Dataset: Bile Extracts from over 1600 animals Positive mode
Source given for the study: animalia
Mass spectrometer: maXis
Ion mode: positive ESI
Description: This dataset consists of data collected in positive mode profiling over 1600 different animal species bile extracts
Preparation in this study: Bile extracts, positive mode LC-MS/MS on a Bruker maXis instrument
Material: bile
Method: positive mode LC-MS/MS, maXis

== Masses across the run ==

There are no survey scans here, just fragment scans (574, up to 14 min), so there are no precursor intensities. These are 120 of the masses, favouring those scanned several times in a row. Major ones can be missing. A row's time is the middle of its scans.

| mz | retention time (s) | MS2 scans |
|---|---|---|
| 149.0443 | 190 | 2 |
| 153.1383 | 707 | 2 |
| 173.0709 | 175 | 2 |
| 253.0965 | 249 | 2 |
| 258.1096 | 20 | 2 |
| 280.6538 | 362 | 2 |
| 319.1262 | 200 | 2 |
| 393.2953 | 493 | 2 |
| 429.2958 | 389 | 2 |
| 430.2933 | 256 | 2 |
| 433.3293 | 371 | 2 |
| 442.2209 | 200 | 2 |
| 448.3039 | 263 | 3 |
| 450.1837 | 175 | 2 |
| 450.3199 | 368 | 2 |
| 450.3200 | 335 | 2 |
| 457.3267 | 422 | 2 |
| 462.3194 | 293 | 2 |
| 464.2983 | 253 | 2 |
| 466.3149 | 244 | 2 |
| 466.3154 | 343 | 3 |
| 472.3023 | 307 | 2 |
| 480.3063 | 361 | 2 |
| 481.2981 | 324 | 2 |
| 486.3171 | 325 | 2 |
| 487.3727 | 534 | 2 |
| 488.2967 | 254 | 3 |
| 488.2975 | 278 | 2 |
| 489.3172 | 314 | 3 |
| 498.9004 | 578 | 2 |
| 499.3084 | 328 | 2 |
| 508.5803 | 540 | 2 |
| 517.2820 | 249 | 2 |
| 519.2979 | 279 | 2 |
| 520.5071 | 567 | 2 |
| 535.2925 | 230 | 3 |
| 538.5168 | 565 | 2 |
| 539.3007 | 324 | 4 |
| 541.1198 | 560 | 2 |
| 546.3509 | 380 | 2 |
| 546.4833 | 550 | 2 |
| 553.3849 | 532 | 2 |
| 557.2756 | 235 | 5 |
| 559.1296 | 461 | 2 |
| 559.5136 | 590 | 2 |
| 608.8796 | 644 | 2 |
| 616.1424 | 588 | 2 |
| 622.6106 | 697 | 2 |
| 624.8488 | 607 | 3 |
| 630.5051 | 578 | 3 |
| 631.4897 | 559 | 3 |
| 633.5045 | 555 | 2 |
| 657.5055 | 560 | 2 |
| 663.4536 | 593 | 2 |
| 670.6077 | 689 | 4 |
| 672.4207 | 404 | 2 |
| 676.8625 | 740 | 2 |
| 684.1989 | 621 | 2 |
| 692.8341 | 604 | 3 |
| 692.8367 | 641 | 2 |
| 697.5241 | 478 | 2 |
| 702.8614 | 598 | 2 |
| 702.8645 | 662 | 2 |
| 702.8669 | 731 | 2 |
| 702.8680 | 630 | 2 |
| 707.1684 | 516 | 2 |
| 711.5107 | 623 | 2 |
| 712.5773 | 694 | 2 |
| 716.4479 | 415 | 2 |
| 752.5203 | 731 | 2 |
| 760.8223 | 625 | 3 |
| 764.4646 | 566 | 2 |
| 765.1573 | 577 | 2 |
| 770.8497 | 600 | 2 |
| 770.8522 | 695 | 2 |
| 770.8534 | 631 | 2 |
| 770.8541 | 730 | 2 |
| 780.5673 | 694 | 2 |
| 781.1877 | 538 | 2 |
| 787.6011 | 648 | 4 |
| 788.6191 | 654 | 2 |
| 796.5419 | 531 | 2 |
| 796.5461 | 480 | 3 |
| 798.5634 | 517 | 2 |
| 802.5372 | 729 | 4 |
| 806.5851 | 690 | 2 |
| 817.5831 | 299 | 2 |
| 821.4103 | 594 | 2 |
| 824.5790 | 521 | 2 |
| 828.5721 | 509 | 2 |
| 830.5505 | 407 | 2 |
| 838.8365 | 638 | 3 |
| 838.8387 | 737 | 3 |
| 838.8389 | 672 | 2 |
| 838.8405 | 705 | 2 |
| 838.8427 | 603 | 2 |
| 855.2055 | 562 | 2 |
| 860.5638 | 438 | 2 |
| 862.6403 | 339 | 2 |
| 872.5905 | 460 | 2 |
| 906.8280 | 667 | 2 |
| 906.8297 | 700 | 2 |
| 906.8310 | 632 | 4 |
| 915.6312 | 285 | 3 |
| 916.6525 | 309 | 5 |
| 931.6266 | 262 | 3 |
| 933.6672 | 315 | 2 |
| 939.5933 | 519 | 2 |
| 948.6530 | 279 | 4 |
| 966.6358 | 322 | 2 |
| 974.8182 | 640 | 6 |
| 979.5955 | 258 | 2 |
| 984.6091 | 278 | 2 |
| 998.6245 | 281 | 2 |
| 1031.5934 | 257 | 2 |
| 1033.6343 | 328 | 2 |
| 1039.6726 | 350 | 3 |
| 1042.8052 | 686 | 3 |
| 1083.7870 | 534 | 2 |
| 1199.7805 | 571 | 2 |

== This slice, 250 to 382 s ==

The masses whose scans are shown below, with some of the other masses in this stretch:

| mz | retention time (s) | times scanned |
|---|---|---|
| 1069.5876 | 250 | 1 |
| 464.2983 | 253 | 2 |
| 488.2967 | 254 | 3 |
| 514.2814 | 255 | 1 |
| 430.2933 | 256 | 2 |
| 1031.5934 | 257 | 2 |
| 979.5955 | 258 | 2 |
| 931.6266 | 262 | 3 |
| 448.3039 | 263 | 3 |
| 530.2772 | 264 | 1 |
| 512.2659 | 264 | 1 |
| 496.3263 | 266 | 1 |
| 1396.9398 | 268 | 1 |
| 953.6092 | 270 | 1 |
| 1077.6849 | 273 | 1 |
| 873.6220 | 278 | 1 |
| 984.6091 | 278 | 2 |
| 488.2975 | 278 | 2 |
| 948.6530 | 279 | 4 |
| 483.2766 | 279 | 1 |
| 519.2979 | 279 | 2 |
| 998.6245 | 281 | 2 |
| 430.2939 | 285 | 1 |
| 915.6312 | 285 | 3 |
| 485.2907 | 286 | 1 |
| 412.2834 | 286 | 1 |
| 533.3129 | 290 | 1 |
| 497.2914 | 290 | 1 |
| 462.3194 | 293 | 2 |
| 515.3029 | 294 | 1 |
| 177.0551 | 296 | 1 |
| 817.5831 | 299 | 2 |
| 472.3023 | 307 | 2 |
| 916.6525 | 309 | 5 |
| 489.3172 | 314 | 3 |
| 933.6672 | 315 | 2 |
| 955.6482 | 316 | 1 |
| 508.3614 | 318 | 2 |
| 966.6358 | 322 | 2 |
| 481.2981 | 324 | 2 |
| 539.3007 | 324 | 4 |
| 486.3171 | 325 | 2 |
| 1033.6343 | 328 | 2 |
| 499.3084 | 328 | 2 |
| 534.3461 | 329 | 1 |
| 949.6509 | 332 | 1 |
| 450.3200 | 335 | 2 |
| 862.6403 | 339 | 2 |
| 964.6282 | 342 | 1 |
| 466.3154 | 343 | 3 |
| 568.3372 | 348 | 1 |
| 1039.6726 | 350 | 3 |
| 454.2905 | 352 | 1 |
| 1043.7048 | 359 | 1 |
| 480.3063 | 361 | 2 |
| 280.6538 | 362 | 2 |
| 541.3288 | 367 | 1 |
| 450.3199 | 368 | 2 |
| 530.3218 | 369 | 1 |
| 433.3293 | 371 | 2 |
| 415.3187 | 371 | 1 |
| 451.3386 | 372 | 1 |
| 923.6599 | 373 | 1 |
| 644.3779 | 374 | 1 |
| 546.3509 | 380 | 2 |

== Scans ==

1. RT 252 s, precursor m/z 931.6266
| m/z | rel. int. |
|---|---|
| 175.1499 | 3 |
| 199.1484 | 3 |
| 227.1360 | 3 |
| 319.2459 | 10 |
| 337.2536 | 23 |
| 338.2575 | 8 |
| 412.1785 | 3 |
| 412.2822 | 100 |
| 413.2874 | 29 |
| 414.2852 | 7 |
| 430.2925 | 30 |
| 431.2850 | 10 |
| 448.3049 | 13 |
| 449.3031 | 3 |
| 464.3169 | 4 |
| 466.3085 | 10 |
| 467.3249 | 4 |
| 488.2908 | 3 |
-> Composition C52H87N2O12+; not identified further. Confidence 1.00. Class: Steroids and steroid derivatives.
Peak assignments:
  m/z 319.2459 C17H35O5+
  m/z 337.2536 C24H33O+
  m/z 412.2822 C26H38NO3+
  m/z 430.2925 C26H40NO4+
  m/z 448.3049 C26H42NO5+
  m/z 466.3085 C33H40NO+

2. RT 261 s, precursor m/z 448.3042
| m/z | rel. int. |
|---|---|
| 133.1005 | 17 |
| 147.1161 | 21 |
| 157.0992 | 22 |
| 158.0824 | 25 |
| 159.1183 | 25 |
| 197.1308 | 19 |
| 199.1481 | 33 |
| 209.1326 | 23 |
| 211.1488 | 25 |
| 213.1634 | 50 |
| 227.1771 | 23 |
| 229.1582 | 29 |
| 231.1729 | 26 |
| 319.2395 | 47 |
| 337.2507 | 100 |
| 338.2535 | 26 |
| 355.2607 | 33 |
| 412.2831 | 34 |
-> Composition C26H42NO5+; not identified further. Confidence 1.00. Class: Steroids and steroid derivatives.
Peak assignments:
  m/z 133.1005 C10H13+
  m/z 147.1161 C11H15+
  m/z 197.1308 C15H17+
  m/z 199.1481 C15H19+
  m/z 209.1326 C16H17+
  m/z 211.1488 C16H19+
  m/z 213.1634 C16H21+
  m/z 227.1771 C17H23+
  m/z 229.1582 C16H21O+
  m/z 231.1729 C16H23O+
  m/z 319.2395 C24H31+
  m/z 337.2507 C24H33O+
  m/z 355.2607 C24H35O2+ (C2H7NO3 lost)
  m/z 412.2831 C26H38NO3+ (2 H2O lost)

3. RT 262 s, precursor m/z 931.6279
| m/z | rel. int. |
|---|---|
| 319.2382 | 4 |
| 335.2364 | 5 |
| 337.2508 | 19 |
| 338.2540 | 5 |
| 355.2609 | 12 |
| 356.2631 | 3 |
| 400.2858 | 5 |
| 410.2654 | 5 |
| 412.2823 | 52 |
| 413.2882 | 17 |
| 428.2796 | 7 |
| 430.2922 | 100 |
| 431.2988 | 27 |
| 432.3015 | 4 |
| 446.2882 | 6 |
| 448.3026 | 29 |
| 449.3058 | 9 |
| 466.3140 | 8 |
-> Composition C52H87N2O12+; not identified further. Confidence 1.00. Class: Steroids and steroid derivatives.
Peak assignments:
  m/z 335.2364 C24H31O+
  m/z 400.2858 C25H38NO3+
  m/z 412.2823 C26H38NO3+
  m/z 428.2796 C26H38NO4+
  m/z 430.2922 C26H40NO4+
  m/z 431.2988 C23H43O7+
  m/z 446.2882 C26H40NO5+
  m/z 466.3140 C26H44NO6+

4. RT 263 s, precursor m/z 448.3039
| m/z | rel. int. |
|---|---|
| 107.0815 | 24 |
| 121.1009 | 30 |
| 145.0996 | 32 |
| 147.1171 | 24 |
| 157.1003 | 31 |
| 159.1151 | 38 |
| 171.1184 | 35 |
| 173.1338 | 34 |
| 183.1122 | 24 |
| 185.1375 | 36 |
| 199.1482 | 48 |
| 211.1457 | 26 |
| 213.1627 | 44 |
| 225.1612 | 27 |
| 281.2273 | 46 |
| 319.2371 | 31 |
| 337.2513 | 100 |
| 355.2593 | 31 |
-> Composition C26H42NO5+; not identified further. Confidence 1.00. Class: Steroids and steroid derivatives.
Peak assignments:
  m/z 121.1009 C9H13+
  m/z 145.0996 C11H13+
  m/z 147.1171 C11H15+
  m/z 157.1003 C12H13+
  m/z 199.1482 C15H19+
  m/z 213.1627 C16H21+
  m/z 281.2273 C21H29+
  m/z 337.2513 C24H33O+
  m/z 355.2593 C24H35O2+ (C2H7NO3 lost)

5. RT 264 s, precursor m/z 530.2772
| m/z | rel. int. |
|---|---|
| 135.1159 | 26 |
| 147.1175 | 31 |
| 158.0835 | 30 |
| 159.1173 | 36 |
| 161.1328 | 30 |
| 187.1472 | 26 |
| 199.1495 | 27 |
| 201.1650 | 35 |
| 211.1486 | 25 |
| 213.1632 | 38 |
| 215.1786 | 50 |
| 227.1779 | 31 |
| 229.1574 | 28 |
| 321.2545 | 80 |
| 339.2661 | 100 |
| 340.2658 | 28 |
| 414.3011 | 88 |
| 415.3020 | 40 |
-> [M+H]+ of C26H43NO8S; best candidate, uncertain: glycodeoxycholic acid 3-sulfate, CC(CCC(=O)NCC(=O)O)C1CCC2C3CCC4CC(OS(=O)(=O)O)CCC4(C)C3CC(O)C12C. Confidence 0.55. Class: Steroids and steroid derivatives.
Ranked candidates for C26H43NO8S [M+H]+:
  glycodeoxycholic acid 3-sulfate, CC(CCC(=O)NCC(=O)O)C1CCC2C3CCC4CC(OS(=O)(=O)O)CCC4(C)C3CC(O)C12C (0.55)
  CC(CCC(=O)NCC(=O)O)C1CCC2C3C(O)CC4CC(OS(=O)(=O)O)CCC4(C)C3CCC12C (0.09)
  glycochenodeoxycholic acid 7-sulfate, CC(CCC(=O)NCC(=O)O)C1CCC2C3C(OS(=O)(=O)O)CC4CC(O)CCC4(C)C3CCC12C (0.05)
  something else (0.31)
Peak assignments:
  m/z 135.1159 C10H15+
  m/z 147.1175 C11H15+
  m/z 159.1173 C12H15+
  m/z 161.1328 C12H17+
  m/z 187.1472 C14H19+
  m/z 211.1486 C16H19+
  m/z 213.1632 C16H21+
  m/z 215.1786 C16H23+
  m/z 227.1779 C17H23+
  m/z 229.1574 C16H21O+
  m/z 321.2545 C24H33+
  m/z 339.2661 C24H35O+
  m/z 414.3011 C23H44NO3S+

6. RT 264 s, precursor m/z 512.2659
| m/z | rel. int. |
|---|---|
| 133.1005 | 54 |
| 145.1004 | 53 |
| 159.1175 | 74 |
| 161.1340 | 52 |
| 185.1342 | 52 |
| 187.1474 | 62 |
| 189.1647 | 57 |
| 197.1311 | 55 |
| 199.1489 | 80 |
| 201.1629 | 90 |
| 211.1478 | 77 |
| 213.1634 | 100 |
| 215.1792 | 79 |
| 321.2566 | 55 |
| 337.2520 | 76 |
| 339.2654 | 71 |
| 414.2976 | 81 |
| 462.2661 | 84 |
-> Tentative composition C26H42NO7S+. Confidence 0.56. Class: Steroids and steroid derivatives.
Peak assignments:
  m/z 133.1005 C10H13+
  m/z 145.1004 C11H13+
  m/z 159.1175 C12H15+
  m/z 185.1342 C11H21S+
  m/z 187.1474 C14H19+
  m/z 189.1647 C14H21+
  m/z 197.1311 C15H17+
  m/z 199.1489 C15H19+
  m/z 201.1629 C15H21+
  m/z 211.1478 C16H19+
  m/z 213.1634 C16H21+
  m/z 215.1792 C16H23+
  m/z 321.2566 C24H33+
  m/z 337.2520 C24H33O+
  m/z 339.2654 C24H35O+
  m/z 414.2976 C26H40NO3+ (H2O4S lost)

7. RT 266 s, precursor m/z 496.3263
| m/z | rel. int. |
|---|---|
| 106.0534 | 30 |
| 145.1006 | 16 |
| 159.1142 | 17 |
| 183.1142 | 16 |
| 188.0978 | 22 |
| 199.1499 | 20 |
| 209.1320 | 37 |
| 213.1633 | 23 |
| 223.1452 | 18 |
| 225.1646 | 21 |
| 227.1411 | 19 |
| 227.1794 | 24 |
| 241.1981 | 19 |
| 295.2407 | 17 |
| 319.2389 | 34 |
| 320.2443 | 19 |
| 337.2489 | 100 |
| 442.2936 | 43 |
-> Composition C27H46NO7+; not identified further.

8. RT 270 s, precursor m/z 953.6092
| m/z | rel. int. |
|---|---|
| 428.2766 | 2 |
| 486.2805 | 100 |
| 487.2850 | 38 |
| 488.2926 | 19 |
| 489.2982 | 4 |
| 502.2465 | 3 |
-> Tentatively glycocholic acid, CC(CCC(=O)NCC(=O)O)C1CCC2C3C(O)CC4CC(O)CCC4(C)C3CC(O)C12C or a related isomer (C26H43NO6, [2M+Na]+). This ion alone may not settle the call. Confidence 0.65.

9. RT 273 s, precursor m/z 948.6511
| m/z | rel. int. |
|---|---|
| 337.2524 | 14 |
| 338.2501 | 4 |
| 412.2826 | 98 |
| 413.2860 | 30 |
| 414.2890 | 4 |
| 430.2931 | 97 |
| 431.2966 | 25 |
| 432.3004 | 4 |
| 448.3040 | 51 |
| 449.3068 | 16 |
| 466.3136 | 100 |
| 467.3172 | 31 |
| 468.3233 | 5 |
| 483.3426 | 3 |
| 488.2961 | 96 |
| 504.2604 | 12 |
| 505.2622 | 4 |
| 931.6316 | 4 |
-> Tentative composition C52H90N3O12+. This ion alone may not settle the call. Confidence 0.82.
Peak assignments:
  m/z 337.2524 C24H33O+
  m/z 931.6316 C52H87N2O12+ (NH3 lost)

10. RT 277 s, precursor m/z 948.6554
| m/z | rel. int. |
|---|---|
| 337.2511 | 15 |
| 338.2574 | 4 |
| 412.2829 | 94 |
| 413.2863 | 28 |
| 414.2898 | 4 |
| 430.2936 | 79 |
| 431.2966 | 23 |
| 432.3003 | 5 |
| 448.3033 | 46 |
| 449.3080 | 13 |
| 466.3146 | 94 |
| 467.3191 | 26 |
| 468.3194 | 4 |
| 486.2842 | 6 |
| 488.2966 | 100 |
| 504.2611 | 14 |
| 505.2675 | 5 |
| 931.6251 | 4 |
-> Tentative composition C52H90N3O12+. This ion alone may not settle the call. Confidence 0.79.
Peak assignments:
  m/z 337.2511 C24H33O+

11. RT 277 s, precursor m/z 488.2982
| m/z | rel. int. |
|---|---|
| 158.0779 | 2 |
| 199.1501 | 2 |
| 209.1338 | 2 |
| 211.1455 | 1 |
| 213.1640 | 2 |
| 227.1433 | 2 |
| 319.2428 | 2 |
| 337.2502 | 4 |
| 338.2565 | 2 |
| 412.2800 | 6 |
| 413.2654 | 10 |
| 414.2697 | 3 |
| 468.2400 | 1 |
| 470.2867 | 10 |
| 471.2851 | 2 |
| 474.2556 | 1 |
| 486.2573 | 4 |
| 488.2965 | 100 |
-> Composition C26H43NNaO6+; not identified further. Confidence 1.00. Class: Steroids and steroid derivatives.
Peak assignments:
  m/z 158.0779 C5H13NNaO3+
  m/z 209.1338 C16H17+
  m/z 213.1640 C16H21+
  m/z 227.1433 C16H19O+
  m/z 319.2428 C24H31+
  m/z 412.2800 C24H39NNaO3+ (C2H4O3 lost)
  m/z 413.2654 C24H38NaO4+ (C2H5NO2 lost)
  m/z 470.2867 C26H41NNaO5+ (H2O lost)
  m/z 488.2965 C26H43NNaO6+ (precursor)

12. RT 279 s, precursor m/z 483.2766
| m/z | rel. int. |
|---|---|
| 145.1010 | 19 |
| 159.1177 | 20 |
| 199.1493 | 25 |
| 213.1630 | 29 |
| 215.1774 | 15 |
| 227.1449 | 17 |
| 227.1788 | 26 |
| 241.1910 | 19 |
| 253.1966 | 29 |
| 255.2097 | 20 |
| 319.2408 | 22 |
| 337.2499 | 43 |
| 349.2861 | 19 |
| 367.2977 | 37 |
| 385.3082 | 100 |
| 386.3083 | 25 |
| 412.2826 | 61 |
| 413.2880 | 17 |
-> Level 3: related to the [M+H-2H2O]+ ion of a known compound, CC(CCCC(C)(O)COS(=O)(=O)O)C1CCC2C3C(O)CC4CC(O)CCC4(C)C3CC(O)C12C, with -CH2 (-14.0157 Da). That gives C26H43O6S+. The scaffold is a hypothesis.
Peak assignments:
  m/z 145.1010 C11H13+
  m/z 159.1177 C12H15+
  m/z 199.1493 C15H19+
  m/z 213.1630 C16H21+
  m/z 215.1774 C16H23+
  m/z 227.1788 C17H23+
  m/z 255.2097 C19H27+
  m/z 385.3082 C26H41O2+ (H2O4S lost)

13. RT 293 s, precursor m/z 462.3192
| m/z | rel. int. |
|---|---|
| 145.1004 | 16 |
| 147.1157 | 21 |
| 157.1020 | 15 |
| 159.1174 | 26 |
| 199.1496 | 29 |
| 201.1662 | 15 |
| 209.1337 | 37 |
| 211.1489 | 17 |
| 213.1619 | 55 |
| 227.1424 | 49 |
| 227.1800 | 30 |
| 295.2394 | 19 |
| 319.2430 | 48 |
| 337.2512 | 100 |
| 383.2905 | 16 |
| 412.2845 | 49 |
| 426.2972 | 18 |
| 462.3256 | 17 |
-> Composition C27H44NO5+; not identified further. Confidence 1.00. Class: Steroids and steroid derivatives.
Peak assignments:
  m/z 145.1004 C11H13+
  m/z 147.1157 C11H15+
  m/z 157.1020 C12H13+
  m/z 159.1174 C12H15+
  m/z 209.1337 C16H17+
  m/z 211.1489 C16H19+
  m/z 213.1619 C16H21+
  m/z 227.1424 C16H19O+
  m/z 227.1800 C17H23+
  m/z 295.2394 C22H31+
  m/z 319.2430 C24H31+
  m/z 337.2512 C24H33O+
  m/z 383.2905 C26H39O2+ (CH5NO3 lost)
  m/z 412.2845 C26H38NO3+
  m/z 426.2972 C27H40NO3+ (2 H2O lost)
  m/z 462.3256 C27H44NO5+ (precursor)

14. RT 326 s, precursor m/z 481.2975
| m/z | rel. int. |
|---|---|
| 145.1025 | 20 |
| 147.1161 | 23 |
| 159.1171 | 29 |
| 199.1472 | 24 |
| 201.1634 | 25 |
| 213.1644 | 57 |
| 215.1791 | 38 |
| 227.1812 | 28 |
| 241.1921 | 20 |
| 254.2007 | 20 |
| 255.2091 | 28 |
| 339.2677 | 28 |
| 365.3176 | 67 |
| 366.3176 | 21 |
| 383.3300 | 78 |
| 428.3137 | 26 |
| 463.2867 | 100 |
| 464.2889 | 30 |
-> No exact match. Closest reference: a known compound, CC(CCCC(C)(O)COS(=O)(=O)O)C1CCC2C3C(O)CC4CC(O)CCC4(C)C3CC(O)C12C ([M+H-2H2O]+ 497.2931), shifted by -15.9949 (-O). That gives C27H45O5S+. The link is tentative.
Peak assignments:
  m/z 147.1161 C11H15+
  m/z 159.1171 C12H15+
  m/z 199.1472 C15H19+
  m/z 201.1634 C15H21+
  m/z 213.1644 C16H21+
  m/z 215.1791 C16H23+
  m/z 227.1812 C14H27S+
  m/z 255.2091 C19H27+
  m/z 383.3300 C27H43O+ (H2O4S lost)
  m/z 463.2867 C27H43O4S+ (H2O lost)

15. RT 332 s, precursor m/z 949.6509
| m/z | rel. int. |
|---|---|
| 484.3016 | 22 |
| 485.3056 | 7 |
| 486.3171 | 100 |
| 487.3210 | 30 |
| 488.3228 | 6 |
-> Composition C54H90N2NaO10+; not identified further. Confidence 1.00. Class: Steroids and steroid derivatives.

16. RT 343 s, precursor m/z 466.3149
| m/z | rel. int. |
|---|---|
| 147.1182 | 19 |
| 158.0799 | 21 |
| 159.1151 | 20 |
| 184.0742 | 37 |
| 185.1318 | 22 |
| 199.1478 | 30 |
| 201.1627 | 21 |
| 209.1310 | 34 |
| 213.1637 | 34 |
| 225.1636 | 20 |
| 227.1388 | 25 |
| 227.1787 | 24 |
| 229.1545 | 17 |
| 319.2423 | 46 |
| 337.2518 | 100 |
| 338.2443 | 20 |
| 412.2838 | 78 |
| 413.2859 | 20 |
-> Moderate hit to glycocholic acid, CC(CCC(=O)NCC(=O)O)C1CCC2C3C(O)CC4CC(O)CCC4(C)C3CC(O)C12C; C26H43NO6 as [M+H]+. The formula is firmer than the structure. The isomer glycohyocholic acid (CC(CCC(=O)NCC(=O)O)C1CCC2C3C(O)C(O)C4CC(O)CCC4(C)C3CCC12C) fits about as well.
Peak assignments:
  m/z 158.0799 C7H12NO3+
  m/z 159.1151 C12H15+
  m/z 185.1318 C14H17+
  m/z 199.1478 C15H19+
  m/z 201.1627 C15H21+
  m/z 209.1310 C16H17+
  m/z 213.1637 C16H21+
  m/z 225.1636 C17H21+
  m/z 227.1787 C17H23+
  m/z 319.2423 C24H31+
  m/z 337.2518 C24H33O+
  m/z 412.2838 C26H38NO3+ (3 H2O lost)

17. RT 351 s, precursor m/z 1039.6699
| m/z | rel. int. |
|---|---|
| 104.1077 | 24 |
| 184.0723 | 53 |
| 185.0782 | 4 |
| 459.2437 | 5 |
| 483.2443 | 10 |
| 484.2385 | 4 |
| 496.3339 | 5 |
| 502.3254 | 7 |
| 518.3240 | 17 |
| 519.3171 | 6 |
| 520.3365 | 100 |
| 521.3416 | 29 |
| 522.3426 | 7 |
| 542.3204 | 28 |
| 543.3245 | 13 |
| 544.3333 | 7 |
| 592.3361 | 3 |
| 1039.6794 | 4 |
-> Tentative composition C52H101N2O14P2+. Some main peaks are unassigned, so the spectrum may be mixed.

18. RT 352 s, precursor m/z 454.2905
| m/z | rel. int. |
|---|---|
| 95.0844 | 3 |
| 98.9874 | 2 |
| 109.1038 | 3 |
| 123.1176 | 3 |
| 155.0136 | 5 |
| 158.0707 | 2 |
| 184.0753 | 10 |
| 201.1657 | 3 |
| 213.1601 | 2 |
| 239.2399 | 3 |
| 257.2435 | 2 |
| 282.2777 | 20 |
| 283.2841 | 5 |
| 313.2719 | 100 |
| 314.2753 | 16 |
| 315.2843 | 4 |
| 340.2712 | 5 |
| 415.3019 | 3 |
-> Composition C21H45NO7P+; not identified further. Confidence 1.00. Class: Glycerophospholipids.
Peak assignments:
  m/z 282.2777 C18H36NO+
  m/z 313.2719 C19H37O3+

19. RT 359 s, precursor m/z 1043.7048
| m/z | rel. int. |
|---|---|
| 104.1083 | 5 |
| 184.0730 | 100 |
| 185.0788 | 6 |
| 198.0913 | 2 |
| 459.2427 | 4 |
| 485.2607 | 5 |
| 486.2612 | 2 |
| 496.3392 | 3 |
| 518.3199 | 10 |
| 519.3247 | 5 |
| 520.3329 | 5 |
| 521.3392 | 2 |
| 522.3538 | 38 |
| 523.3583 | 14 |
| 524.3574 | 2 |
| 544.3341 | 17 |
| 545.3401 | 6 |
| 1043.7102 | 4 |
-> Composition C52H105N2O14P2+; not identified further. Confidence 0.90. Class: Glycerophospholipids.

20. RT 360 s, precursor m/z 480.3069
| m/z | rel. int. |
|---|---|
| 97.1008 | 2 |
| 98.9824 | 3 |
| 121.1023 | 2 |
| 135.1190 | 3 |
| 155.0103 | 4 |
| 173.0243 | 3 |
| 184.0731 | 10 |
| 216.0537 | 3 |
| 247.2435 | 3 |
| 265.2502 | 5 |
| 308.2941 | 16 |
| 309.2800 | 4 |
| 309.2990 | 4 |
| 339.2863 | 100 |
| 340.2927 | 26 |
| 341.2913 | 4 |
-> Composition C23H47NO7P+; not identified further. Confidence 1.00. Class: Glycerophospholipids.
Peak assignments:
  m/z 155.0103 C3H8O5P+
  m/z 265.2502 C18H33O+
  m/z 308.2941 C20H38NO+
  m/z 339.2863 C21H39O3+

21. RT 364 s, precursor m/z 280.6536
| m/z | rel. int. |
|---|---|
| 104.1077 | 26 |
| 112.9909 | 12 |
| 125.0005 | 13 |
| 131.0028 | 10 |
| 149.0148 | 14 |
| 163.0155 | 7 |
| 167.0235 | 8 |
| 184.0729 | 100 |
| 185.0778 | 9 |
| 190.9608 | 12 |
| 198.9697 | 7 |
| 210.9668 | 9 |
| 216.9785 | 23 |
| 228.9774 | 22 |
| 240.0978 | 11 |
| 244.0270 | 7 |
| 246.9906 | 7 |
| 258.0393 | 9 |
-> No formula scored well. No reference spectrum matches.

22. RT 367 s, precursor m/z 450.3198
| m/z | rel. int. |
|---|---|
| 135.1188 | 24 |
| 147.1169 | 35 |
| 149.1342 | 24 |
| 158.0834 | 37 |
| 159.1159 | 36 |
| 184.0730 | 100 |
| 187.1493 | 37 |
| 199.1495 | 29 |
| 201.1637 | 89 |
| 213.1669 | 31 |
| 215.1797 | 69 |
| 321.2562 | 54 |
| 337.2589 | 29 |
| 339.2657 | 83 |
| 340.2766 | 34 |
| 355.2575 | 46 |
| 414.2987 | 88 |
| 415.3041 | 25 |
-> Level 4: C26H43NO5 | [M+H]+.
Peak assignments:
  m/z 147.1169 C11H15+
  m/z 159.1159 C12H15+
  m/z 187.1493 C14H19+
  m/z 199.1495 C15H19+
  m/z 201.1637 C15H21+
  m/z 215.1797 C16H23+
  m/z 321.2562 C24H33+
  m/z 339.2657 C24H35O+
  m/z 414.2987 C26H40NO3+ (2 H2O lost)

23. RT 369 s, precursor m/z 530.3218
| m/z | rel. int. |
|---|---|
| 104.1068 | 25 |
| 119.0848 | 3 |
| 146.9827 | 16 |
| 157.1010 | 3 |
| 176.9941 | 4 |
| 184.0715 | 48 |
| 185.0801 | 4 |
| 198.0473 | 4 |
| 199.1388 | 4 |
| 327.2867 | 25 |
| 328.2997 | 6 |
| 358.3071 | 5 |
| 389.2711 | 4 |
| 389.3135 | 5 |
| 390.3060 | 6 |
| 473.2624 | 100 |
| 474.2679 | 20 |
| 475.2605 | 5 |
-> Probably LPE 22:4, C27H48NO7P, as [M+H]+. This scan alone may not settle the call. Confidence 0.71.
Peak assignments:
  m/z 104.1068 C5H14NO+
  m/z 146.9827 C4H4O4P+
  m/z 185.0801 C9H13O4+
  m/z 327.2867 C20H39O3+
  m/z 328.2997 C23H38N+
  m/z 389.2711 C24H37O4+
  m/z 473.2624 C24H42O7P+ (C3H7N lost)

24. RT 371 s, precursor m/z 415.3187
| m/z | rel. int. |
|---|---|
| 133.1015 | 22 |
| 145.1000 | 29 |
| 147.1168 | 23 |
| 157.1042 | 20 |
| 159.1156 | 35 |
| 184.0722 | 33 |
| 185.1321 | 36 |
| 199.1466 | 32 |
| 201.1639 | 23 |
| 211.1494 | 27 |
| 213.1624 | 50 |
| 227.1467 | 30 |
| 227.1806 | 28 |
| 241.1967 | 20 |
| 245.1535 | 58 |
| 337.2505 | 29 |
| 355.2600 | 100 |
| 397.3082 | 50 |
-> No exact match. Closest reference: cholic acid, CC(CCC(=O)O)C1CCC2C3C(O)CC4CC(O)CCC4(C)C3CC(O)C12C ([M+H-2H2O]+ 373.2737), shifted by +42.0470 (+C3H6). That gives C27H43O3+. The link is tentative.
Peak assignments:
  m/z 133.1015 C10H13+
  m/z 145.1000 C11H13+
  m/z 147.1168 C11H15+
  m/z 159.1156 C12H15+
  m/z 185.1321 C14H17+
  m/z 199.1466 C15H19+
  m/z 201.1639 C15H21+
  m/z 211.1494 C16H19+
  m/z 213.1624 C16H21+
  m/z 227.1806 C17H23+
  m/z 241.1967 C18H25+
  m/z 245.1535 C16H21O2+
  m/z 337.2505 C24H33O+
  m/z 355.2600 C24H35O2+ (C3H8O lost)
  m/z 397.3082 C27H41O2+ (H2O lost)

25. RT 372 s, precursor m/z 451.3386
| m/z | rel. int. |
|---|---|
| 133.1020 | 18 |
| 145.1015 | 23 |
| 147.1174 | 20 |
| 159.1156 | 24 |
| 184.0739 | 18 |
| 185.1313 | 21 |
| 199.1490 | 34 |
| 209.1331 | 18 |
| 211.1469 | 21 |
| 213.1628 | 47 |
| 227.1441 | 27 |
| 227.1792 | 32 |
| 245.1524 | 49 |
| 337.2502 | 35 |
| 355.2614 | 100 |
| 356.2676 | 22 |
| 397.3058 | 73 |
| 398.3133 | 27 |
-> C27H47O5+; most likely C27H46O5 as [M+H]+. No structure assigned. Confidence 0.84.
Ranked candidates for C27H46O5 [M+H]+:
  CC(C)OC(=O)CCC(C)C1CCC2C3C(O)CC4CC(O)CCC4(C)C3CC(O)C12C (0.45)
  CCCC1C(O)C2C(CC(O)C3(C)C(C(C)CCC(=O)O)CCC23)C2(C)CCC(O)CC12 (0.06)
  CCCOC(=O)CCC(C)C1CCC2C3C(O)CC4CC(O)CCC4(C)C3CC(O)C12C (0.04)
  something else (0.45)
Peak assignments:
  m/z 133.1020 C10H13+
  m/z 145.1015 C11H13+
  m/z 147.1174 C11H15+
  m/z 159.1156 C12H15+
  m/z 185.1313 C14H17+
  m/z 199.1490 C15H19+
  m/z 209.1331 C16H17+
  m/z 211.1469 C16H19+
  m/z 213.1628 C16H21+
  m/z 227.1441 C16H19O+
  m/z 227.1792 C17H23+
  m/z 245.1524 C16H21O2+
  m/z 337.2502 C24H33O+
  m/z 355.2614 C24H35O2+

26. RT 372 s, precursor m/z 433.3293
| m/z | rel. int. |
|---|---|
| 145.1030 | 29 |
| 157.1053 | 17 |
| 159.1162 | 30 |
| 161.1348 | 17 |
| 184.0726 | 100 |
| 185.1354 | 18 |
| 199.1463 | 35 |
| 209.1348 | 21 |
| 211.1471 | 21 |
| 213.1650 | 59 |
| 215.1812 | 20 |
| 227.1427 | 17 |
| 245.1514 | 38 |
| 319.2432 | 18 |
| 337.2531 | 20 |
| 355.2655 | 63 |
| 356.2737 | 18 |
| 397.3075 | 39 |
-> Comes out with scan 25, and the two masses fit one molecule, C27H46O5, as [M+H]+ there and [M+H-H2O]+ here. The ion is then C27H45O4+.
Peak assignments:
  m/z 159.1162 C12H15+
  m/z 199.1463 C15H19+
  m/z 211.1471 C16H19+
  m/z 213.1650 C16H21+
  m/z 227.1427 C16H19O+
  m/z 245.1514 C16H21O2+
  m/z 319.2432 C24H31+
  m/z 337.2531 C24H33O+
  m/z 355.2655 C24H35O2+
  m/z 397.3075 C27H41O2+ (2 H2O lost)

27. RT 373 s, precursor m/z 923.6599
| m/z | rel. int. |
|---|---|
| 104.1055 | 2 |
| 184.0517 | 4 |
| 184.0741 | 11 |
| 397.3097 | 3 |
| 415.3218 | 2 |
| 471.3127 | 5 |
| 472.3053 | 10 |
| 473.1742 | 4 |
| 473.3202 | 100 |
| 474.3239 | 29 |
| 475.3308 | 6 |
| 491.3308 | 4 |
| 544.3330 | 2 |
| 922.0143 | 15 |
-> Composition C54H92NaO10+; not identified further. Confidence 1.00. Class: Steroids and steroid derivatives.

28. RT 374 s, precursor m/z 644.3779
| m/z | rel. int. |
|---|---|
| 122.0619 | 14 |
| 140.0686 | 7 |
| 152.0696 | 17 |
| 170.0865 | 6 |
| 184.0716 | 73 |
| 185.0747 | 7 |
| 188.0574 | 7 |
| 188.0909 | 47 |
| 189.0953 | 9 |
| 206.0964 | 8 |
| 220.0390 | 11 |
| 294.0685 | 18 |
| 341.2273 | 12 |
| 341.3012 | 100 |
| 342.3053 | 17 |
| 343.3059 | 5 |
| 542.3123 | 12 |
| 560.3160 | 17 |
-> C29H59NO12P+; most likely C29H58NO12P as [M+H]+. No structure assigned. This scan alone may not settle the call. Confidence 0.71.
Ranked candidates for C29H58NO12P [M+H]+:
  CCCCCCCCCCCCCCCCCC(=O)OC(CO)COP(=O)(O)OCCNCC1(O)OCC(O)C(O)C1O (0.15)
  CCCCCCCCCCCCCCCCCC(=O)OCC(O)COP(=O)(O)OCCNCC1(O)OCC(O)C(O)C1O (0.14)
  something else (0.71)
Peak assignments:
  m/z 152.0696 C8H10NO2+
  m/z 188.0909 C8H14NO4+
  m/z 206.0964 C15H12N+
  m/z 341.2273 C26H29+
  m/z 560.3160 C24H51NO11P+ (C5H8O lost)

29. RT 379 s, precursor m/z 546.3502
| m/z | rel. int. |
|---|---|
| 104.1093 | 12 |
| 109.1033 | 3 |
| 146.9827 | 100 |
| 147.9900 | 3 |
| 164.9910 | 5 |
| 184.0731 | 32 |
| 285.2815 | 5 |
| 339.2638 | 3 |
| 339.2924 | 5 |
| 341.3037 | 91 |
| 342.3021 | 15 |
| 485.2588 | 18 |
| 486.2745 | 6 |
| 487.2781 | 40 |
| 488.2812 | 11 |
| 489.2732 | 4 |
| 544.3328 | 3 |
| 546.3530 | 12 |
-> Probably LPC 18:0, C26H54NO7P, as [M+Na]+. Confidence 0.76.
Peak assignments:
  m/z 164.9910 C2H7NaO5P+
  m/z 341.3037 C21H41O3+
  m/z 342.3021 C20H40NO3+
  m/z 487.2781 C23H45NaO7P+ (C3H9N lost)
  m/z 546.3530 C26H54NNaO7P+ (precursor)

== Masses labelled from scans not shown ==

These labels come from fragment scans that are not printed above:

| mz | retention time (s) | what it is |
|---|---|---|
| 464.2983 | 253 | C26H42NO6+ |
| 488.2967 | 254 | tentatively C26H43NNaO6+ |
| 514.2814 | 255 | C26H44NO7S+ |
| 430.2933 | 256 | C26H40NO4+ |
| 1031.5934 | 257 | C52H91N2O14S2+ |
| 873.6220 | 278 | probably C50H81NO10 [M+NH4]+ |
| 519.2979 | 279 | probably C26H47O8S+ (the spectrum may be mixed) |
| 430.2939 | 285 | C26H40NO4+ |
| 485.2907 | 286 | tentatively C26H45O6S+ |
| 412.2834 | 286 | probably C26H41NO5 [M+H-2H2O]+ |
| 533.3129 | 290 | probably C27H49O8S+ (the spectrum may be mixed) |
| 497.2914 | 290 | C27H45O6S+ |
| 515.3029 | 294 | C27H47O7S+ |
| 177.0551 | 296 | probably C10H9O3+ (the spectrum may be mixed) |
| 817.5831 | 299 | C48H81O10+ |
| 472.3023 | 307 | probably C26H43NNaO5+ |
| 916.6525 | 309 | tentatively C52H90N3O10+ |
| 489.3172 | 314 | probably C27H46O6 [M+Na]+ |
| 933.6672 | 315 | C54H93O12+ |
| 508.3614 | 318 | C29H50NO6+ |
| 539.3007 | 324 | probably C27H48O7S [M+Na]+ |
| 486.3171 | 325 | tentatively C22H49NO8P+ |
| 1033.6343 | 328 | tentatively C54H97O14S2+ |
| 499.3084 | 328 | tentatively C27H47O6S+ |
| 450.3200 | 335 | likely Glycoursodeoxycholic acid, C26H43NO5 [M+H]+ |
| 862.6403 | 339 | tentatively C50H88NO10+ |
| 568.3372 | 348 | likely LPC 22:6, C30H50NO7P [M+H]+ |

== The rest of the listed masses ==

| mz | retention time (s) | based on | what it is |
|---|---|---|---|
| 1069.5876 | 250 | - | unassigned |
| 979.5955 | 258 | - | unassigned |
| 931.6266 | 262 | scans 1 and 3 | C52H87N2O12+ |
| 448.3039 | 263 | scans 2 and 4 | C26H42NO5+ |
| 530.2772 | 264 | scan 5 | tentatively glycodeoxycholic acid 3-sulfate, C26H43NO8S [M+H]+ |
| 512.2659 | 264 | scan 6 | tentatively C26H42NO7S+ |
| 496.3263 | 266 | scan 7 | probably C27H46NO7+ |
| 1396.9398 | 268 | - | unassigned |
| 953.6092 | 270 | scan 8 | tentatively glycocholic acid or an isomer, C26H43NO6 [2M+Na]+ |
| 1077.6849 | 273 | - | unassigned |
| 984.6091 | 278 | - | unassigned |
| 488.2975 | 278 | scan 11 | C26H43NNaO6+ |
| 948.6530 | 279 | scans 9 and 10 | tentatively C52H90N3O12+ |
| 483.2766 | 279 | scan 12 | C26H43O6S+ |
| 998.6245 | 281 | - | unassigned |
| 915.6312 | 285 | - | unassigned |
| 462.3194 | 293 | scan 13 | C27H44NO5+ |
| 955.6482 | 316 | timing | probably [2M+Na]+ of the molecule that gives 489.3172 (C27H46O6) |
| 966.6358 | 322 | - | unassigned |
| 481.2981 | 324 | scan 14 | C27H45O5S+ |
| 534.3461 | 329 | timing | probably [M+NH4]+ of the molecule that gives 539.3007 (C27H48O7S) |
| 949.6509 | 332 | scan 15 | C54H90N2NaO10+ |
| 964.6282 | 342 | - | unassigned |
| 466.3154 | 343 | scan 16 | tentatively glycocholic acid or an isomer, C26H43NO6 [M+H]+ |
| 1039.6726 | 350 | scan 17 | tentatively C52H101N2O14P2+ (the spectrum may be mixed) |
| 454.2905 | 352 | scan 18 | C21H45NO7P+ |
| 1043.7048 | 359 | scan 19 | C52H105N2O14P2+ |
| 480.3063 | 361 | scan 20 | C23H47NO7P+ |
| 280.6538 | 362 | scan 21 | unassigned |
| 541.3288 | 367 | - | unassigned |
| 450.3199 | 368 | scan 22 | probably C26H43NO5 [M+H]+ |
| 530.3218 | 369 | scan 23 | likely LPE 22:4, C27H48NO7P [M+H]+ |
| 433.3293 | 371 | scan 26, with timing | probably [M+H-H2O]+ of the molecule that gives 451.3386 (C27H46O5) |
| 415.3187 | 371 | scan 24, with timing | probably [M+H-2H2O]+ of the molecule that gives 451.3386 (C27H46O5) |
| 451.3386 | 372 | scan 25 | probably C27H46O5 [M+H]+ |
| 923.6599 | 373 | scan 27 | C54H92NaO10+ |
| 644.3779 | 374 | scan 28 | probably C29H58NO12P [M+H]+ |
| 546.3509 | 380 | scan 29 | likely LPC 18:0, C26H54NO7P [M+Na]+ |

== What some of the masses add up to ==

- At 314 s, 2 masses probably come from one molecule, C27H46O6: 489.3172 [M+Na]+ and 955.6482 [2M+Na]+.
- At 324 s, 2 masses probably come from one molecule, C27H48O7S: 539.3007 [M+Na]+ and 534.3461 [M+NH4]+.
- At 372 s, 3 masses probably come from one molecule, C27H46O5: 451.3386 [M+H]+, 433.3293 [M+H-H2O]+ and 415.3187 [M+H-2H2O]+.